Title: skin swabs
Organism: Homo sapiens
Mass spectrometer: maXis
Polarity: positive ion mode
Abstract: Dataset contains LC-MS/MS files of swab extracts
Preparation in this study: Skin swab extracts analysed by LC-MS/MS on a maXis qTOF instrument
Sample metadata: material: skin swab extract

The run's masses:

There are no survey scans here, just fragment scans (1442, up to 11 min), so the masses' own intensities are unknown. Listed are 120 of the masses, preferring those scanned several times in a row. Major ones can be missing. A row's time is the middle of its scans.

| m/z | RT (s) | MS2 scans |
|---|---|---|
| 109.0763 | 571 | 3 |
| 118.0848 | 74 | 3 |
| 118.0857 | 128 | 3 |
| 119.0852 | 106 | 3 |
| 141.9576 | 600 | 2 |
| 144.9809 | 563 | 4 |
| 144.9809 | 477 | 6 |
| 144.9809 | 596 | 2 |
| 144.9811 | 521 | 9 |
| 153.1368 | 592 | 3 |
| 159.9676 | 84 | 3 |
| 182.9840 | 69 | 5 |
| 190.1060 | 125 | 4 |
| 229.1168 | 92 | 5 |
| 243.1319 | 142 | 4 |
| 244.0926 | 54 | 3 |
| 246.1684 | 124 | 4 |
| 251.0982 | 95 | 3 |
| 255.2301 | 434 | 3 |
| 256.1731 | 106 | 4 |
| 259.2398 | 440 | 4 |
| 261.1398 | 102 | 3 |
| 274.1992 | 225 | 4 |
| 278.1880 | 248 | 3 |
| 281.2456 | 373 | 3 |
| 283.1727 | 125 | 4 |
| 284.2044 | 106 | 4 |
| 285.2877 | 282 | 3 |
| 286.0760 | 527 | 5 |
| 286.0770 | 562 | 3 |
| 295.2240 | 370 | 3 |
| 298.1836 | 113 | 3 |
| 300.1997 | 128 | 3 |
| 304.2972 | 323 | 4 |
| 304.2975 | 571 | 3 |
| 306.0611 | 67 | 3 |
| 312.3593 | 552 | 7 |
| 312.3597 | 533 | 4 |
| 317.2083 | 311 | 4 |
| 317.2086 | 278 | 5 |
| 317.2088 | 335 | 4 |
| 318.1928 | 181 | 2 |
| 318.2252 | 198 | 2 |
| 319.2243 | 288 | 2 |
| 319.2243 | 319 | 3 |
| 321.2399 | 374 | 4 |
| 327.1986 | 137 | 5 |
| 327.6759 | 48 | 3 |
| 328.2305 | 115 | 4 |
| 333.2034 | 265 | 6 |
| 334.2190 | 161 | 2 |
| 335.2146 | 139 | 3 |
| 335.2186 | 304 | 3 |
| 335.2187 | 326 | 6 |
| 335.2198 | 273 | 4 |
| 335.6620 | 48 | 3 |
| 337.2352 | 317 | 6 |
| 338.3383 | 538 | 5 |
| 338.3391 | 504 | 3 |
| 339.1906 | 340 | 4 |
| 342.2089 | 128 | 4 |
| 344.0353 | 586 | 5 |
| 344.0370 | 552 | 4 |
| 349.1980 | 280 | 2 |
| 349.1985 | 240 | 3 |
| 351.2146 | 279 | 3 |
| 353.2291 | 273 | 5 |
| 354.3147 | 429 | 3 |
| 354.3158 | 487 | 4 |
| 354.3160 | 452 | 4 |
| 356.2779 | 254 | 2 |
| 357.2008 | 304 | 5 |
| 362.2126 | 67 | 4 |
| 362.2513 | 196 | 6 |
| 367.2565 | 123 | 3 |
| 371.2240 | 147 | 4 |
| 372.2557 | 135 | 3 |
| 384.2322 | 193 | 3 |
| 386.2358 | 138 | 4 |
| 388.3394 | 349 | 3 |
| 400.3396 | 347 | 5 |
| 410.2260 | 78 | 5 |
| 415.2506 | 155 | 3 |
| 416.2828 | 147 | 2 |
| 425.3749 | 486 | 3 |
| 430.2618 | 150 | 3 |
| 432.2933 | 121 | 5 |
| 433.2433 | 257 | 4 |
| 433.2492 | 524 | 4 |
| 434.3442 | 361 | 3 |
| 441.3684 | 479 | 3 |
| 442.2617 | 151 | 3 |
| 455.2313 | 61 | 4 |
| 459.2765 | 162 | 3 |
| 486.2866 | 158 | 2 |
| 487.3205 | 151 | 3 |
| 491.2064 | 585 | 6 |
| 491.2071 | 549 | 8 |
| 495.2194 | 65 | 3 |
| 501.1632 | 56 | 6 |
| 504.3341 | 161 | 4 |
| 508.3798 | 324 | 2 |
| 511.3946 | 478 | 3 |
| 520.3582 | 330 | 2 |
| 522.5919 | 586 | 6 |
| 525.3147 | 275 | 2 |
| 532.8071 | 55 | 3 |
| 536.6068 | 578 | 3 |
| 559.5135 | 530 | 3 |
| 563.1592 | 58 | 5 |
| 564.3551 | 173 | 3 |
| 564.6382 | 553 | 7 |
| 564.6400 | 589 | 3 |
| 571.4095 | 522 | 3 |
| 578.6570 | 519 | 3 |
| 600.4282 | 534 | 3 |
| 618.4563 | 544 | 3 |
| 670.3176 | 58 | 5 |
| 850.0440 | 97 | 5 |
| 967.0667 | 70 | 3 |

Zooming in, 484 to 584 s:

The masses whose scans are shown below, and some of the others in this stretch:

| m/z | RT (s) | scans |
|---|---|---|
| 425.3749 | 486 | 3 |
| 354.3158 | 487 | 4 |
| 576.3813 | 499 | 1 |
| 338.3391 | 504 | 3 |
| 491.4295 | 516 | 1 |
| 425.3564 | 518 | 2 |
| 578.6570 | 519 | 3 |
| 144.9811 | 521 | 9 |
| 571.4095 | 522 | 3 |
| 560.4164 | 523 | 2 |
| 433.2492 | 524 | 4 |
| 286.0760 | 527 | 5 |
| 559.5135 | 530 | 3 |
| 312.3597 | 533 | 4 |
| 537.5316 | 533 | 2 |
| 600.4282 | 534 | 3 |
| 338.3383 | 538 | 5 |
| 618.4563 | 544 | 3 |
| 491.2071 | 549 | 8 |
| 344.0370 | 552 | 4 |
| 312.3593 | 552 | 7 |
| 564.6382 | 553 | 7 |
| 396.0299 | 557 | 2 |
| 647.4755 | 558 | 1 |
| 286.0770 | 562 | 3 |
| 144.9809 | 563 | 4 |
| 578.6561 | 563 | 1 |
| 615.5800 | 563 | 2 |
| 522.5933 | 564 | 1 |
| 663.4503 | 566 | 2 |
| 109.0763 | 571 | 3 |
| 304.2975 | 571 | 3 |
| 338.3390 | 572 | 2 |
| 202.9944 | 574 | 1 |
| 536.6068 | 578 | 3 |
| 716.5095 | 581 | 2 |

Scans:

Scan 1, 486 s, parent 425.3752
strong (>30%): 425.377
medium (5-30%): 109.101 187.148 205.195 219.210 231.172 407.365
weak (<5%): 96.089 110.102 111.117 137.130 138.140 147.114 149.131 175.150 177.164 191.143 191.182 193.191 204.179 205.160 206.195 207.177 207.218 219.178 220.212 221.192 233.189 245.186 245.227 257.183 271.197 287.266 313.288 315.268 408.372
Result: Best ion formula, uncertain: C30H49O+.
Peak formulas, by exact mass: 425.377 C30H49O+ (precursor) | 407.365 C30H47+ (H2O lost) | 315.268 C22H35O+ | 313.288 C23H37+ | 245.227 C18H29+ | 233.189 C16H25O+ | 231.172 C16H23O+ | 221.192 C15H25O+ | 219.210 C16H27+ | 205.195 C15H25+ | 205.160 C14H21O+ | 191.143 C13H19O+ | 187.148 C14H19+ | 177.164 C13H21+ | 149.131 C11H17+ | 111.117 C8H15+ | 109.101 C8H13+

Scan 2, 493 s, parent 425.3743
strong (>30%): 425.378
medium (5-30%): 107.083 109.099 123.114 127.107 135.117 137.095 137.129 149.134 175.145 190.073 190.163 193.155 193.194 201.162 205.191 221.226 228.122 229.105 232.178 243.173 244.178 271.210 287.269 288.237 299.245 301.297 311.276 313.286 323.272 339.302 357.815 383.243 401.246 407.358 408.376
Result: Composition C30H49O+; not identified further. This scan alone may not settle the call.

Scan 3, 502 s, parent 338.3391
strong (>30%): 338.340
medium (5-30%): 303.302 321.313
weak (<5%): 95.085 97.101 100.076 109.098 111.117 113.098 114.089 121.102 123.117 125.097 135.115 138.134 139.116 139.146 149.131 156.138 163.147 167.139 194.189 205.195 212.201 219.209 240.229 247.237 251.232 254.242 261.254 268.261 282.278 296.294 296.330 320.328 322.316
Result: C22H44NO+; most likely C22H43NO as [M+H]+. No structure assigned.
Peak formulas, by exact mass: 338.340 C22H44NO+ (precursor) | 321.313 C22H41O+ (NH3 lost) | 320.328 C22H42N+ (H2O lost) | 303.302 C22H39+ (H2O + NH3 lost) | 296.330 C20H42N+ (C2H2O lost) | 296.294 C19H38NO+ (C3H6 lost) | 282.278 C18H36NO+ (C4H8 lost) | 268.261 C17H34NO+ (C5H10 lost) | 261.254 C19H33+ | 240.229 C15H30NO+ (C7H14 lost) | 212.201 C13H26NO+ | 194.189 C13H24N+ | 163.147 C12H19+ | 156.138 C9H18NO+ | 149.131 C11H17+ | 139.146 C10H19+ | 135.115 C10H15+ | 125.097 C8H13O+ | 123.117 C9H15+ | 121.102 C9H13+ | 114.089 C6H12NO+ | 113.098 C7H13O+ | 111.117 C8H15+ | 100.076 C5H10NO+ | 97.101 C7H13+ | 95.085 C7H11+

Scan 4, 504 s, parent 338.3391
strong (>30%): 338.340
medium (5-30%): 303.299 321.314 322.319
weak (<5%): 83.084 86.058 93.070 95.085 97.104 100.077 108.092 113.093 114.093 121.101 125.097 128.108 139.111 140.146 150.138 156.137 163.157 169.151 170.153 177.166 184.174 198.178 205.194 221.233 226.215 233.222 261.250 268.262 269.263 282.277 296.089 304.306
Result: Probably FA 22:1 amide, C22H43NO, as [M+H]+.
Peak formulas, by exact mass: 338.340 C22H44NO+ (precursor) | 321.314 C22H41O+ (NH3 lost) | 282.277 C18H36NO+ (C4H8 lost) | 268.262 C17H34NO+ (C5H10 lost) | 226.215 C14H28NO+ | 177.166 C13H21+ | 170.153 C10H20NO+ | 156.137 C9H18NO+ | 139.111 C9H15O+ | 128.108 C7H14NO+ | 125.097 C8H13O+ | 121.101 C9H13+ | 114.093 C6H12NO+ | 100.077 C5H10NO+ | 95.085 C7H11+ | 93.070 C7H9+ | 83.084 C6H11+

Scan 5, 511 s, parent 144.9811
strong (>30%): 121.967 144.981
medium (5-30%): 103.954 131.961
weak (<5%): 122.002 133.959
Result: Reads as inorganic or metal-containing ion.

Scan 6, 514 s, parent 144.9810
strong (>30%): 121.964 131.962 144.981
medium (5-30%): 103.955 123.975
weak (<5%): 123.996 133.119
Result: Reads as inorganic or metal-containing ion.

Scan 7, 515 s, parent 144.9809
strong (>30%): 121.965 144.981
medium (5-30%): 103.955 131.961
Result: Reads as inorganic or metal-containing ion.

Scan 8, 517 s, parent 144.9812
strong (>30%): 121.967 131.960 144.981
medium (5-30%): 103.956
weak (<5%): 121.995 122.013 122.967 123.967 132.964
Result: Reads as inorganic or metal-containing ion.

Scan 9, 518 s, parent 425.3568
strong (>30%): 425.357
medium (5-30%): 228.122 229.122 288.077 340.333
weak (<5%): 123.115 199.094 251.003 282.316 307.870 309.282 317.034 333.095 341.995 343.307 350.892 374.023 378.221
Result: Composition C24H50NaO4+; not identified further. This ion alone may not settle the call.

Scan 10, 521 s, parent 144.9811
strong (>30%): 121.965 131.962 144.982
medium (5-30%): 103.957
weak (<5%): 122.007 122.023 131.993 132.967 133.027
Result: Reads as iron adduct ion (FeC3H7NO2+). This scan alone may not settle the call.

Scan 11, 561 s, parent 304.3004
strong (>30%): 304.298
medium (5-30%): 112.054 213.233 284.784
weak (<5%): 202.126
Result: Best ion formula, uncertain: C21H38N+. This scan alone may not settle the call.

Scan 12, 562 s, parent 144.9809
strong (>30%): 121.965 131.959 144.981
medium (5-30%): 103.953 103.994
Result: Reads as iron adduct ion (FeC3H7NO2+). This scan alone may not settle the call.

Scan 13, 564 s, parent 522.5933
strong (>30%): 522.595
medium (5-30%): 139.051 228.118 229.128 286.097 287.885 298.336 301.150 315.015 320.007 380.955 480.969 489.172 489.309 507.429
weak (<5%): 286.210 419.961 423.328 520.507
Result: Best ion formula, uncertain: C36H76N+. This scan alone may not settle the call.

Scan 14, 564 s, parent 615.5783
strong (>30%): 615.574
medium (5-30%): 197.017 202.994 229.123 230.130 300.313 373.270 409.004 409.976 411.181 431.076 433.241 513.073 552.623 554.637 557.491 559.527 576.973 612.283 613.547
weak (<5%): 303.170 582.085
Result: Composition C38H76N2NaO2+; not identified further. This ion alone may not settle the call.

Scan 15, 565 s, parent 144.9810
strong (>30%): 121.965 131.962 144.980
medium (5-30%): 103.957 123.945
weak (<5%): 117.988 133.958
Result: Reads as inorganic or metal-containing ion.

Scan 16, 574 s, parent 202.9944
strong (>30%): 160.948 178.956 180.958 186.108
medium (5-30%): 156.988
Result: Precursor loses C3H6 to 160.948, CH2O2 to 156.988.

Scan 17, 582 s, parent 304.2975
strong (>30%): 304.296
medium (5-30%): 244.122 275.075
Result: Best ion formula, uncertain: C21H38N+. This scan alone may not settle the call.

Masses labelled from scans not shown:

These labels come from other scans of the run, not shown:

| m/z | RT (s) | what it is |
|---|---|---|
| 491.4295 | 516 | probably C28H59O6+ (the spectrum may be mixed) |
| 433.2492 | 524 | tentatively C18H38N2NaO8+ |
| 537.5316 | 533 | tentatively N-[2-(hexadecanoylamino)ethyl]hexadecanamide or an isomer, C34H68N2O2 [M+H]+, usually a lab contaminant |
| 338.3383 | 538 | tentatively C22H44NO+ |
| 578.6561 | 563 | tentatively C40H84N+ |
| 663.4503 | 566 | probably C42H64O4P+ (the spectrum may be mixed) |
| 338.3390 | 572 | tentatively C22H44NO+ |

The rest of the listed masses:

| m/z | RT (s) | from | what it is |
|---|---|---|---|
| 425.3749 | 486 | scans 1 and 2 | tentatively C30H49O+ |
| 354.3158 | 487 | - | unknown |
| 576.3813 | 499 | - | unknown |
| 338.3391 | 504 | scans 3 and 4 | likely FA 22:1 amide, C22H43NO [M+H]+, usually a lab contaminant |
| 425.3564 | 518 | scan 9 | probably C24H50NaO4+ |
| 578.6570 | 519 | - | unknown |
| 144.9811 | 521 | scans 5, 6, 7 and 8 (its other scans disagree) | probably an inorganic or metal-containing ion |
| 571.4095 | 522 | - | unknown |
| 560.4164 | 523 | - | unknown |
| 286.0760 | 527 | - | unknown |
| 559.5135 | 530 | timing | probably [M+Na]+ of the molecule that gives 537.5316 (tentatively N-[2-(hexadecanoylamino)ethyl]hexadecanamide or an isomer), usually a lab contaminant |
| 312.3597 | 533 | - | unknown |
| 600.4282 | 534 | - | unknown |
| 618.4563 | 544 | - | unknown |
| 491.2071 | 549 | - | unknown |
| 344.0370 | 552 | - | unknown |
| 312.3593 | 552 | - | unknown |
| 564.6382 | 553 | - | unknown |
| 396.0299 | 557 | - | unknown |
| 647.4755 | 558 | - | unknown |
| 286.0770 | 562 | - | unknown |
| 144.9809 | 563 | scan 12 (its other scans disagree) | probably an iron adduct ion |
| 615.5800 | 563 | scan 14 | probably C38H76N2NaO2+ |
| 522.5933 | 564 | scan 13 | tentatively C36H76N+ |
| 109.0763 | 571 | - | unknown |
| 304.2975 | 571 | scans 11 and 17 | tentatively C21H38N+ |
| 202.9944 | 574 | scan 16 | unknown |
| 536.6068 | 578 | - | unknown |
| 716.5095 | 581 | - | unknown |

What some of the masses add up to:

- At 533 s, 2 masses probably come from one molecule, tentatively N-[2-(hexadecanoylamino)ethyl]hexadecanamide or an isomer (C34H68N2O2), usually a lab contaminant: 537.5316 [M+H]+ and 559.5135 [M+Na]+.